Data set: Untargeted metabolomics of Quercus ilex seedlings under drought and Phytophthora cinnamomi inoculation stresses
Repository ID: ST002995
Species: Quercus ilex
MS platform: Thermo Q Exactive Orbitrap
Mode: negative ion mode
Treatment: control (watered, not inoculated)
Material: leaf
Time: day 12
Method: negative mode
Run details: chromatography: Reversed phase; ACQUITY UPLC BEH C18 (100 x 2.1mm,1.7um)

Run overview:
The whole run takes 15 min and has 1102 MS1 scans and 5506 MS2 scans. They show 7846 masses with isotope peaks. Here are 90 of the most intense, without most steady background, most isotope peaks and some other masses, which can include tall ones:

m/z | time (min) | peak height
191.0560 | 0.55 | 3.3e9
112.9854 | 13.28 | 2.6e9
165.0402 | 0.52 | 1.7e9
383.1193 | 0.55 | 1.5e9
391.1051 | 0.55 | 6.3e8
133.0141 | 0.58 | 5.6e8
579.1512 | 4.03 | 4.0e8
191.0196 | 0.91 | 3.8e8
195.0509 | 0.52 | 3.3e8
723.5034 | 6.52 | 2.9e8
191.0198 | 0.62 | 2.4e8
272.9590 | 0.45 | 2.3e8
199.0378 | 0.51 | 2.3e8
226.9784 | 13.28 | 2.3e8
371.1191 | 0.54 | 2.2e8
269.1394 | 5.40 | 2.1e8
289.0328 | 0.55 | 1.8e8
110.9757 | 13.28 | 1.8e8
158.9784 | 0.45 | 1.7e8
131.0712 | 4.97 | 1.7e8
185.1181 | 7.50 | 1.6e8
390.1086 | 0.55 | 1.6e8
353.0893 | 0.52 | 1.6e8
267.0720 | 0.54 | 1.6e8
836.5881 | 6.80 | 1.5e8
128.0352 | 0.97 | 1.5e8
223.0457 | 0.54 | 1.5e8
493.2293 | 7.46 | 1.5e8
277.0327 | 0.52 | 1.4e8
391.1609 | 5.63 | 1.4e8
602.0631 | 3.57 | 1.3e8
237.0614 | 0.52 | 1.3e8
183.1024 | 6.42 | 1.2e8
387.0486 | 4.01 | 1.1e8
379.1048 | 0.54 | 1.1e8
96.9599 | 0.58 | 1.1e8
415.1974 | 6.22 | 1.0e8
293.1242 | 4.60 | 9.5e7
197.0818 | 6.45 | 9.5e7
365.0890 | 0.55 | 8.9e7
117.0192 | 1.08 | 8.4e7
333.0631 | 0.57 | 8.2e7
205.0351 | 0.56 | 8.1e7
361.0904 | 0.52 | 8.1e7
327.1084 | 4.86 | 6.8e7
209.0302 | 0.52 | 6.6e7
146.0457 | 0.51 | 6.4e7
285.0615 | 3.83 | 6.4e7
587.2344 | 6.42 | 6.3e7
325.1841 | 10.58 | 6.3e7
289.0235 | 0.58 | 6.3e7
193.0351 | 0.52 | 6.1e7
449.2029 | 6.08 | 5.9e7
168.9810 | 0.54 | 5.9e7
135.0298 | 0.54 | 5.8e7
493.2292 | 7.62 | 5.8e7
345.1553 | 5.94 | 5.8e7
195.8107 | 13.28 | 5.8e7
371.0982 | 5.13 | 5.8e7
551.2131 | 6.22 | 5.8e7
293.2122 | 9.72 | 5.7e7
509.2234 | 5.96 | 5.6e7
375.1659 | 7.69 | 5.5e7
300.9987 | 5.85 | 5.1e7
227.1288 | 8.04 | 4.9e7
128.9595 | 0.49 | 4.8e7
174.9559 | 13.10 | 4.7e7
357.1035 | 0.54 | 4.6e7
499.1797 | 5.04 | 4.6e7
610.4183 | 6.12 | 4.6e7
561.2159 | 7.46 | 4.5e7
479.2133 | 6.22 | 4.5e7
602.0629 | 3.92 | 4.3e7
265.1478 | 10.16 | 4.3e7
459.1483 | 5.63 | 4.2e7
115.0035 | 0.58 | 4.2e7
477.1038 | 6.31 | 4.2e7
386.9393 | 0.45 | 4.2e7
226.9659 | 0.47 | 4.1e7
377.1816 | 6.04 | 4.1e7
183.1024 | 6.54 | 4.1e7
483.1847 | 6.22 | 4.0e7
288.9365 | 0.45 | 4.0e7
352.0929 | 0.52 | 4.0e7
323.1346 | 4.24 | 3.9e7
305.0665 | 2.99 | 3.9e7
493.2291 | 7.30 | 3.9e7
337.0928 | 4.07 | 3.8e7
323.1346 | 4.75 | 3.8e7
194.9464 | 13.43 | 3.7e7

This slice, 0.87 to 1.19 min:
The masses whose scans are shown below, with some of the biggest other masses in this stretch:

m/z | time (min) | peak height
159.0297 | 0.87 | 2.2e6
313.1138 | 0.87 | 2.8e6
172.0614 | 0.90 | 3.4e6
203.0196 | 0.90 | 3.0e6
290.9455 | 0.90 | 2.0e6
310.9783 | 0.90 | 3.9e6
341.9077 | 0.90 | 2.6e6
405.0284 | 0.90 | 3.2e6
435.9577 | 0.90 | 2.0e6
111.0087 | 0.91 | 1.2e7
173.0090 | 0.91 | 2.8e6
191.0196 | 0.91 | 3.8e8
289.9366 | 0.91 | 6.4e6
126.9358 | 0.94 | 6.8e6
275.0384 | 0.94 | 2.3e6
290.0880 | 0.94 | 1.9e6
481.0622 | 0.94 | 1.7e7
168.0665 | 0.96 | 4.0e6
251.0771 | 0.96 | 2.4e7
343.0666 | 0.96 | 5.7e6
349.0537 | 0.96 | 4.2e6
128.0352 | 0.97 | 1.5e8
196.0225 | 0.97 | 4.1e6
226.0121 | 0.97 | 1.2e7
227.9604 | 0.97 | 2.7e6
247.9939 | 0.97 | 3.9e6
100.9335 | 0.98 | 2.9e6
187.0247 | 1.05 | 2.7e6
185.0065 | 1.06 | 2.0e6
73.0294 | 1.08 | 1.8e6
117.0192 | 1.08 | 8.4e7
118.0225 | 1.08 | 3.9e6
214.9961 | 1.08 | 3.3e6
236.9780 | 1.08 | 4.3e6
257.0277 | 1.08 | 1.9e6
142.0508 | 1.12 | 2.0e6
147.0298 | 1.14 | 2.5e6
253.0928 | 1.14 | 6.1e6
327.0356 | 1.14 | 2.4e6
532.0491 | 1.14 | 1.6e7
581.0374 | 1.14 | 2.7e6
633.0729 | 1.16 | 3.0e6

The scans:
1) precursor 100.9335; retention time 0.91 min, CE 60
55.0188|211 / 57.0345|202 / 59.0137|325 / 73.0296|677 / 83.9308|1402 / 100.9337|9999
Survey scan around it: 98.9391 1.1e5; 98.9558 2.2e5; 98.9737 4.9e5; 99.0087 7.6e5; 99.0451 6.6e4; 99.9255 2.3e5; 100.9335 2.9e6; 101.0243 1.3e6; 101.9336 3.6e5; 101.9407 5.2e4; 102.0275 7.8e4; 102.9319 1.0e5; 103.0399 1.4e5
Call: Unassigned.

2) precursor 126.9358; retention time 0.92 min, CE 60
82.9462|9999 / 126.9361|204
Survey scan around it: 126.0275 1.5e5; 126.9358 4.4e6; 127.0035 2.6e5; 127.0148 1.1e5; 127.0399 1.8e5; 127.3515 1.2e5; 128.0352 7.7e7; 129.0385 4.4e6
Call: Tentatively Dichloroacetic acid, O=C(O)C(Cl)Cl (C2H2Cl2O2, [M-H]-). A better scan would help confirm this. (p = 0.54).
Peak assignments: m/z 126.9361 C2HCl2O2- precursor; m/z 82.9462 CHCl2- (CO2 lost)
Possible structures for C2H2Cl2O2 [M-H]- (probability): Dichloroacetic acid, O=C(O)C(Cl)Cl, p=54%; 2,2-dichloroethene-1,1-diol, OC(O)=C(Cl)Cl, p=7%; none of these, p=39%

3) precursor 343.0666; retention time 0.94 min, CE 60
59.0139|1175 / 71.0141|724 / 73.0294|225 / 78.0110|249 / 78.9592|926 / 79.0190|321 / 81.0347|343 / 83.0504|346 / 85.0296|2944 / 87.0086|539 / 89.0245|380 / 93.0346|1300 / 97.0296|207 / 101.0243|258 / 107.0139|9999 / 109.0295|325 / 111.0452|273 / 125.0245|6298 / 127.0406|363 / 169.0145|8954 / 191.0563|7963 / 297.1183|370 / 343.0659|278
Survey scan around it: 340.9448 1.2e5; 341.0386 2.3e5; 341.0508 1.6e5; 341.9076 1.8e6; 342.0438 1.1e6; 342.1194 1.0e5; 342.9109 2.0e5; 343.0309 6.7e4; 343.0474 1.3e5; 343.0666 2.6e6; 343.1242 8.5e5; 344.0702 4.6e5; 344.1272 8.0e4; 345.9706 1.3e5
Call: Likely Theogallin, O=C(OC1CC(O)(C(=O)O)CC(O)C1O)c1cc(O)c(O)c(O)c1 or a close isomer (C14H16O10, [M-H]-). (p = 0.83). Likely class: Organooxygen compounds.
Peak assignments: m/z 343.0659 C14H15O10- precursor; m/z 191.0563 C7H11O6-; m/z 169.0145 C7H5O5-; m/z 125.0245 C6H5O3-; m/z 93.0346 C6H5O-; m/z 87.0086 C3H3O3-; m/z 85.0296 C4H5O2-; m/z 71.0141 C3H3O2-; m/z 59.0139 C2H3O2-

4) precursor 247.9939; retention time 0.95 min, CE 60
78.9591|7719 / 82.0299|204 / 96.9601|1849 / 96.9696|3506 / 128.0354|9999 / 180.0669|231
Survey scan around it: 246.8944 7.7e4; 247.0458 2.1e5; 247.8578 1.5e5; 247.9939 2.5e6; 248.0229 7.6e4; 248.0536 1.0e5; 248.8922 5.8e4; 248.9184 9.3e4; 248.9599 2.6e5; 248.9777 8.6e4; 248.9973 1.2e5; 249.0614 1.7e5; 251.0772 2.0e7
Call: Likely formula C5H10NO7P ([M+Na-2H]-, ion C5H8NNaO7P-). (p = 0.93). Likely class: Carboxylic acids and derivatives. Another ion of the same compound would help confirm this.
Peak assignments: m/z 128.0354 C5H6NO3-; m/z 96.9696 H2O4P-; m/z 78.9591 O3P-

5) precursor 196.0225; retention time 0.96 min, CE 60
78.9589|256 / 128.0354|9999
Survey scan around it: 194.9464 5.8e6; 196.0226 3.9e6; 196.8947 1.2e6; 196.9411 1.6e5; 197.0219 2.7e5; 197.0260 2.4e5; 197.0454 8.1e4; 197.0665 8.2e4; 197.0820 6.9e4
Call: Likely formula C5H7NO3 ([M-H+HCOONa]-, ion C6H7NNaO5-). Another ion of the same compound would help confirm this. (p = 0.73).
Peak assignments: m/z 128.0354 C5H6NO3- (CHNaO2 lost)

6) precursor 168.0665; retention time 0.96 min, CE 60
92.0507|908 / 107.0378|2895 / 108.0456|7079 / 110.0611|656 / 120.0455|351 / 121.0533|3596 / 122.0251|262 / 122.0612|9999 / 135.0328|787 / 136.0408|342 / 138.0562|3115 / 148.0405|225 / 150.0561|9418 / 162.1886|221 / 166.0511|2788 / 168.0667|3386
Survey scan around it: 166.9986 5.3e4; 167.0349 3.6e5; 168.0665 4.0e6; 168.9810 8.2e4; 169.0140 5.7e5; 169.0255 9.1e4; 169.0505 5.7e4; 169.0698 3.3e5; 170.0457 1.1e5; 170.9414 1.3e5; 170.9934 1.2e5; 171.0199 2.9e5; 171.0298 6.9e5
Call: Level 2: pyridoxine | C8H11NO3 | [M-H]- | Cc1ncc(CO)c(CO)c1O. Class: Organoheterocyclic compounds > Pyridines and derivatives.
Peak assignments: m/z 168.0667 C8H10NO3- precursor; m/z 150.0561 C8H8NO2- (H2O lost); m/z 138.0562 C7H8NO2- (CH2O lost); m/z 136.0408 C7H6NO2- (CH4O lost); m/z 122.0612 C7H8NO- (CH2O2 lost); m/z 121.0533 C7H7NO-•; m/z 120.0455 C7H6NO- (CH4O2 lost); m/z 110.0611 C6H8NO- (C2H2O2 lost); m/z 108.0456 C6H6NO- (C2H4O2 lost); m/z 107.0378 C6H5NO-•; m/z 92.0507 C6H6N- (C2H4O3 lost)

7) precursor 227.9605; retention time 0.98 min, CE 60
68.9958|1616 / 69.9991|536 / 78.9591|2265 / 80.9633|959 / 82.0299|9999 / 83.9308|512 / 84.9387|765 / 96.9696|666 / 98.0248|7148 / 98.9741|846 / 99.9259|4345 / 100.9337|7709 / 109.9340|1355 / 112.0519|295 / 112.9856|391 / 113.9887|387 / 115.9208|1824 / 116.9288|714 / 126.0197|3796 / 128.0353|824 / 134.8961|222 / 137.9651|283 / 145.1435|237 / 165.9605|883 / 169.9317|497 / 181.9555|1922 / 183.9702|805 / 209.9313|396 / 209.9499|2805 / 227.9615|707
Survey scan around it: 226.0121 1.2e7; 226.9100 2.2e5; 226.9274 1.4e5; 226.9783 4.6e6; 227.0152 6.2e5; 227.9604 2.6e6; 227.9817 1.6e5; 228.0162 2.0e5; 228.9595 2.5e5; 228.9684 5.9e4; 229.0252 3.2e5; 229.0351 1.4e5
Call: Reads as inorganic or metal-containing ion. (p = 0.80)

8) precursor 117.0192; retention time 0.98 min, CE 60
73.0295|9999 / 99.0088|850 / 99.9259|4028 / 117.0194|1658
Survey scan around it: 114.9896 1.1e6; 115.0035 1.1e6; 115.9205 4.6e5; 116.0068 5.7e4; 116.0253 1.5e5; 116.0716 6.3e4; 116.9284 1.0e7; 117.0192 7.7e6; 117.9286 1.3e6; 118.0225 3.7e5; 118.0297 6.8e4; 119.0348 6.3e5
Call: Likely Succinic acid, O=C(O)CCC(=O)O (C4H6O4, [M-H]-). (p = 0.75) The spectrum may be mixed.
Peak assignments: m/z 117.0194 C4H5O4- precursor; m/z 99.0088 C4H3O3- (H2O lost); m/z 73.0295 C3H5O2- (CO2 lost)
Possible structures for C4H6O4 [M-H]- (probability): Succinic acid, O=C(O)CCC(=O)O, p=75%; none of these, p=25%

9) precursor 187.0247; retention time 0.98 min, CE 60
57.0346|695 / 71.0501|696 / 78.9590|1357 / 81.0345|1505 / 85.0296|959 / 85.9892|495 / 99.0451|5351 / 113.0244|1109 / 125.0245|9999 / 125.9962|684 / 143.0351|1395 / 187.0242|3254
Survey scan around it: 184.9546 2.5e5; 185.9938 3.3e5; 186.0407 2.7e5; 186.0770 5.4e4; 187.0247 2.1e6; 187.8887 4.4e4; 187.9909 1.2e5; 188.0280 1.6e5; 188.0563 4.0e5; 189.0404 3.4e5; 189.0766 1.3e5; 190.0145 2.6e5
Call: Ion formula C7H7O6-; adduct and structure open. (p = 1.00).
Peak assignments: m/z 187.0242 C7H7O6- precursor; m/z 143.0351 C6H7O4- (CO2 lost); m/z 125.0245 C6H5O3- (CH2O3 lost); m/z 113.0244 C5H5O3- (C2H2O3 lost); m/z 99.0451 C5H7O2- (C2O4 lost); m/z 85.0296 C4H5O2-; m/z 81.0345 C5H5O-; m/z 71.0501 C4H7O-; m/z 57.0346 C3H5O-

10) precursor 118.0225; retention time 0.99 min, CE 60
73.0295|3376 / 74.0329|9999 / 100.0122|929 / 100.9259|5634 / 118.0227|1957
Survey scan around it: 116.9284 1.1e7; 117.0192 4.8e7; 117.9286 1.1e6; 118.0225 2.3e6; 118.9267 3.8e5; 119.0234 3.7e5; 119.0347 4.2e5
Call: Best ion formula, uncertain: C4H5O4-. What was isolated is the M+1 isotope of that ion.

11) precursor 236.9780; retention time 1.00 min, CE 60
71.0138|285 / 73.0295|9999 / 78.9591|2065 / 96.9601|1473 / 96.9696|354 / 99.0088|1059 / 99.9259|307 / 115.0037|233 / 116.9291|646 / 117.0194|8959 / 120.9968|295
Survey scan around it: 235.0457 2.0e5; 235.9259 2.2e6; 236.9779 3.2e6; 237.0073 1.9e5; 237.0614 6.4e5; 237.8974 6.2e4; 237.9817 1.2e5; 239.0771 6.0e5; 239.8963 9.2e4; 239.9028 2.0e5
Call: Likely formula C4H9O8P ([M+Na-2H]-, ion C4H7NaO8P-). Another ion of the same compound would help confirm this. (p = 0.89).
Peak assignments: m/z 117.0194 C4H5O4-; m/z 99.0088 C4H3O3-; m/z 78.9591 O3P-; m/z 73.0295 C3H5O2-

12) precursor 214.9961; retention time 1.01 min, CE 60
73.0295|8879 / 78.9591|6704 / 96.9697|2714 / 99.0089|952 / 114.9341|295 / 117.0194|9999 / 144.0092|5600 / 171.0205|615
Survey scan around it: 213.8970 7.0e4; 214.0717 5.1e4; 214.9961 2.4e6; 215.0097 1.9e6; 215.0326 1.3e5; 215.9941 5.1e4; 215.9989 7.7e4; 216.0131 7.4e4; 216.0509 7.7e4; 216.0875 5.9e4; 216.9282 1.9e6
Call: Appears at about the same time as scan 11, and together they fit one molecule, C4H9O8P, as [M+Na-2H]- there and [M-H]- here. So this ion is probably C4H8O8P-.
Peak assignments: m/z 117.0194 C4H5O4- (H3PO4 lost); m/z 99.0089 C4H3O3-; m/z 96.9697 H2O4P-; m/z 78.9591 O3P-; m/z 73.0295 C3H5O2-

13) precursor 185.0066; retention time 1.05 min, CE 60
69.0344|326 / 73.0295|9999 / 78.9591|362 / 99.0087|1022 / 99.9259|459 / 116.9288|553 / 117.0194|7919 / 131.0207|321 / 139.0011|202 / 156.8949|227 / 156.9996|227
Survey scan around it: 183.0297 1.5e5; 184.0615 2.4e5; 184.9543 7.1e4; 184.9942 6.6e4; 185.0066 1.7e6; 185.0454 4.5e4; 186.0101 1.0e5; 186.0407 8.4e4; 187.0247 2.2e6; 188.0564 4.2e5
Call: Elutes with scan 8, and the two masses fit one molecule, C4H6O4, as [M-H]- there and [M-H+HCOONa]- here. The ion is then C5H6NaO6-.
Peak assignments: m/z 117.0194 C4H5O4- (CHNaO2 lost); m/z 99.0087 C4H3O3- (CH3NaO3 lost); m/z 73.0295 C3H5O2-

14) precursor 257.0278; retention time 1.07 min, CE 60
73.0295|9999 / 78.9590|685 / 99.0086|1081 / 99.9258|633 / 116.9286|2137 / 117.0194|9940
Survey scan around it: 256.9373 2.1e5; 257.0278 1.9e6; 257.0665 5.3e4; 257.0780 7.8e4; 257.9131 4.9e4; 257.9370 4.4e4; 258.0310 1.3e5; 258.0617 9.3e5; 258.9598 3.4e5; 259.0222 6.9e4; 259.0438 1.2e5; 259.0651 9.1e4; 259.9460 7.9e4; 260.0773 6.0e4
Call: Comes out with scan 8, and together they fit one molecule, C4H6O4, as [M-H]- there and [2M+Na-2H]- here. From this scan alone: Low-mass fragments fit 117.0194 C4H5O4-, 99.0086 C4H3O3-, 73.0295 C3H5O2-.

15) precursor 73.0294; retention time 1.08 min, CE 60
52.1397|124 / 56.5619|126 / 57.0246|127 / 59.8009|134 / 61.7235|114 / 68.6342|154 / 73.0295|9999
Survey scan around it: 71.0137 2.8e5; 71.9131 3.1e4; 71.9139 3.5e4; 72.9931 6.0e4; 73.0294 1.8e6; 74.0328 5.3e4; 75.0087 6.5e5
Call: Appears at about the same time as scan 11, whose fragments include this mass, so it may be a piece broken off in the ion source. From this scan alone: Best ion formula, uncertain: C3H5O2-. May be an in-source fragment.

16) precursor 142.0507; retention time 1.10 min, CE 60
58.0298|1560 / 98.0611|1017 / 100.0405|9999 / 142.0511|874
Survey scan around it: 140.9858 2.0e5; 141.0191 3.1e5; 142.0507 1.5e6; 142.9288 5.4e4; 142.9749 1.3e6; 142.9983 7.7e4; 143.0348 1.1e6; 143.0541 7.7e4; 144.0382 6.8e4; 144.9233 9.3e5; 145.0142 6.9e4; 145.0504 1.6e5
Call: Likely formula C6H9NO3 ([M-H]-, ion C6H8NO3-). (p = 0.99). Likely class: Carboxylic acids and derivatives.
Peak assignments: m/z 142.0511 C6H8NO3- precursor; m/z 100.0405 C4H6NO2- (C2H2O lost); m/z 98.0611 C5H8NO- (CO2 lost); m/z 58.0298 C2H4NO- (C4H4O2 lost)
Possible structures for C6H9NO3 [M-H]- (probability): 1-acetylazetidine-2-carboxylic acid, CC(=O)N1CCC1C(=O)O, p=18%; 1-acetamidocyclopropane-1-carboxylic acid, CC(=O)NC1(C(=O)O)CC1, p=6%; 2-acetamidobut-2-enoic acid, CC=C(NC(C)=O)C(=O)O, p=4%; none of these, p=72%

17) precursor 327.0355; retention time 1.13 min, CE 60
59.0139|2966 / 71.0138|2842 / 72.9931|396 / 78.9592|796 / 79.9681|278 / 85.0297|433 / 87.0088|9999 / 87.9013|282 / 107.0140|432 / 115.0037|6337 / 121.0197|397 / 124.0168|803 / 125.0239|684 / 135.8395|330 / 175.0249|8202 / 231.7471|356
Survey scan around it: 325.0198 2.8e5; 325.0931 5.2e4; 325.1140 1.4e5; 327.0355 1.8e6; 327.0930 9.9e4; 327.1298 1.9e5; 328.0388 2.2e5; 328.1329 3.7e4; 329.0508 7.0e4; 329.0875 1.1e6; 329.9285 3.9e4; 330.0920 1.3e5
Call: Likely formula C13H12O10 ([M-H]-, ion C13H11O10-). (p = 0.88).
Peak assignments: m/z 175.0249 C6H7O6-; m/z 125.0239 C6H5O3-; m/z 115.0037 C4H3O4-; m/z 87.0088 C3H3O3-; m/z 85.0297 C4H5O2-; m/z 71.0138 C3H3O2-; m/z 59.0139 C2H3O2-
Possible structures for C13H12O10 [M-H]- (probability): O=C1OC(C(O)CO)C(OC(=O)c2cc(O)c(O)c(O)c2)=C1O, p=13%; O=C1OC(C(O)CO)C(O)=C1OC(=O)c1cc(O)c(O)c(O)c1, p=13%; O=C1OC(C(O)COC(=O)c2cc(O)c(O)c(O)c2)C(O)=C1O, p=6%; none of these, p=68%

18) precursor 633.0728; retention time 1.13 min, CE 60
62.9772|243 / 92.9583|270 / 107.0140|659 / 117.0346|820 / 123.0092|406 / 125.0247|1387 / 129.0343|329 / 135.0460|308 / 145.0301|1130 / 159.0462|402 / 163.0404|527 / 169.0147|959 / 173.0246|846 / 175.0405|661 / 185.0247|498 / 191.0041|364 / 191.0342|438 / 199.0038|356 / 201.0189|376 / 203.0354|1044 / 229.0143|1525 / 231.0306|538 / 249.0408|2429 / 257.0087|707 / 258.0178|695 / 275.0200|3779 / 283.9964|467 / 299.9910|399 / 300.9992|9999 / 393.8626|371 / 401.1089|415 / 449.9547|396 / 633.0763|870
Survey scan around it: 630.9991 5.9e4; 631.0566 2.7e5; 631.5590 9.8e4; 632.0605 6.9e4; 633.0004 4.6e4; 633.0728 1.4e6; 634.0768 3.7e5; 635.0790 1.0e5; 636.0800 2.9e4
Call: Likely formula C27H22O18 ([M-H]-, ion C27H21O18-). (p = 0.97). Likely class: Tannins.
Peak assignments: m/z 633.0763 C27H21O18- precursor; m/z 275.0200 C13H7O7-; m/z 249.0408 C12H9O6-; m/z 231.0306 C12H7O5-; m/z 203.0354 C11H7O4-; m/z 191.0342 C10H7O4-; m/z 175.0405 C10H7O3-; m/z 169.0147 C7H5O5-; m/z 163.0404 C9H7O3-; m/z 145.0301 C9H5O2-; m/z 125.0247 C6H5O3-; m/z 117.0346 C8H5O-

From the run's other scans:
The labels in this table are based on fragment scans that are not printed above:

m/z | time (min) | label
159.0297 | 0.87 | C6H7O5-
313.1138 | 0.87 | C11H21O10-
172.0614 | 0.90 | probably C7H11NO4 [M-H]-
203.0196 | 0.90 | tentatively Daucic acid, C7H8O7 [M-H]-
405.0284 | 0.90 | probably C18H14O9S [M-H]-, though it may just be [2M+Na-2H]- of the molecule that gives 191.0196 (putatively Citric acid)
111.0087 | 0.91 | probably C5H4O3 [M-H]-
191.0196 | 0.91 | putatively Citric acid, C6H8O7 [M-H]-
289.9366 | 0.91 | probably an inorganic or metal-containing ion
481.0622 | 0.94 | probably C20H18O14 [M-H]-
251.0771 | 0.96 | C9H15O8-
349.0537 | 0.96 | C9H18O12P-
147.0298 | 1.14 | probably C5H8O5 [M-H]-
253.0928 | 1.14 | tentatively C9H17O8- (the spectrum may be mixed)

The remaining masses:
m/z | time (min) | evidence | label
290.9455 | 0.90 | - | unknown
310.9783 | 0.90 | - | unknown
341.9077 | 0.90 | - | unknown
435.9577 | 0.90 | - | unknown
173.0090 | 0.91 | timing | probably [M-H-H2O]- of the molecule that gives 191.0196 (putatively Citric acid)
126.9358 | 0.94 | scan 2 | tentatively Dichloroacetic acid, C2H2Cl2O2 [M-H]-
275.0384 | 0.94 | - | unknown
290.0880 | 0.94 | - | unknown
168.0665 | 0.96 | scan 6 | putatively pyridoxine, C8H11NO3 [M-H]-
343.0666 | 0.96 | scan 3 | likely Theogallin or an isomer, C14H16O10 [M-H]-
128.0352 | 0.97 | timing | probably [M-H]- of the molecule that gives 196.0225 (C5H7NO3)
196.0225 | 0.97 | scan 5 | probably C5H7NO3 [M-H+HCOONa]-
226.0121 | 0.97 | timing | probably [M-H]- of the molecule that gives 247.9939 (C5H10NO7P)
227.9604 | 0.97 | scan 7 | probably an inorganic or metal-containing ion
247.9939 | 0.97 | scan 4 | probably C5H10NO7P [M+Na-2H]-
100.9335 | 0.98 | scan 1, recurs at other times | unknown (perhaps background, or a peak's tail)
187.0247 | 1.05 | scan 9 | C7H7O6-
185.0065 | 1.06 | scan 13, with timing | probably [M-H+HCOONa]- of the molecule that gives 117.0192 (likely Succinic acid)
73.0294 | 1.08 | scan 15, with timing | C3H5O2-, probably an in-source fragment of the molecule that gives 236.9780 (C4H9O8P)
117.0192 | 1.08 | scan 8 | likely Succinic acid, C4H6O4 [M-H]- (the spectrum may be mixed)
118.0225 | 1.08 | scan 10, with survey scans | probably an isotope peak of 117.0192
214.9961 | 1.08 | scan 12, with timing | probably [M-H]- of the molecule that gives 236.9780 (C4H9O8P)
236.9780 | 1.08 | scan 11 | probably C4H9O8P [M+Na-2H]-
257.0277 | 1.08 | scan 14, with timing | probably [2M+Na-2H]- of the molecule that gives 117.0192 (likely Succinic acid)
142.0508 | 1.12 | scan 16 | probably C6H9NO3 [M-H]-
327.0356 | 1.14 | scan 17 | probably C13H12O10 [M-H]-
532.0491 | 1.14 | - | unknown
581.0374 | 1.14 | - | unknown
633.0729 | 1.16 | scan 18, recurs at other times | probably C27H22O18 [M-H]- (perhaps background, or a peak's tail)

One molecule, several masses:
- At 0.91 min, 2 masses probably come from one molecule, putatively Citric acid (C6H8O7): 191.0196 [M-H]- and 173.0090 [M-H-H2O]-.
- At 0.97 min, 2 masses probably come from one molecule, C5H7NO3: 196.0225 [M-H+HCOONa]- and 128.0352 [M-H]-.
- At 0.97 min, 2 masses probably come from one molecule, C5H10NO7P: 247.9939 [M+Na-2H]- and 226.0121 [M-H]-.
- At 1.08 min, 3 masses probably come from one molecule, likely Succinic acid (C4H6O4): 117.0192 [M-H]-, 185.0065 [M-H+HCOONa]- and 257.0277 [2M+Na-2H]-.
- At 1.08 min, 3 masses probably come from one molecule, C4H9O8P: 236.9780 [M+Na-2H]-, 214.9961 [M-H]- and 73.0294 fragment.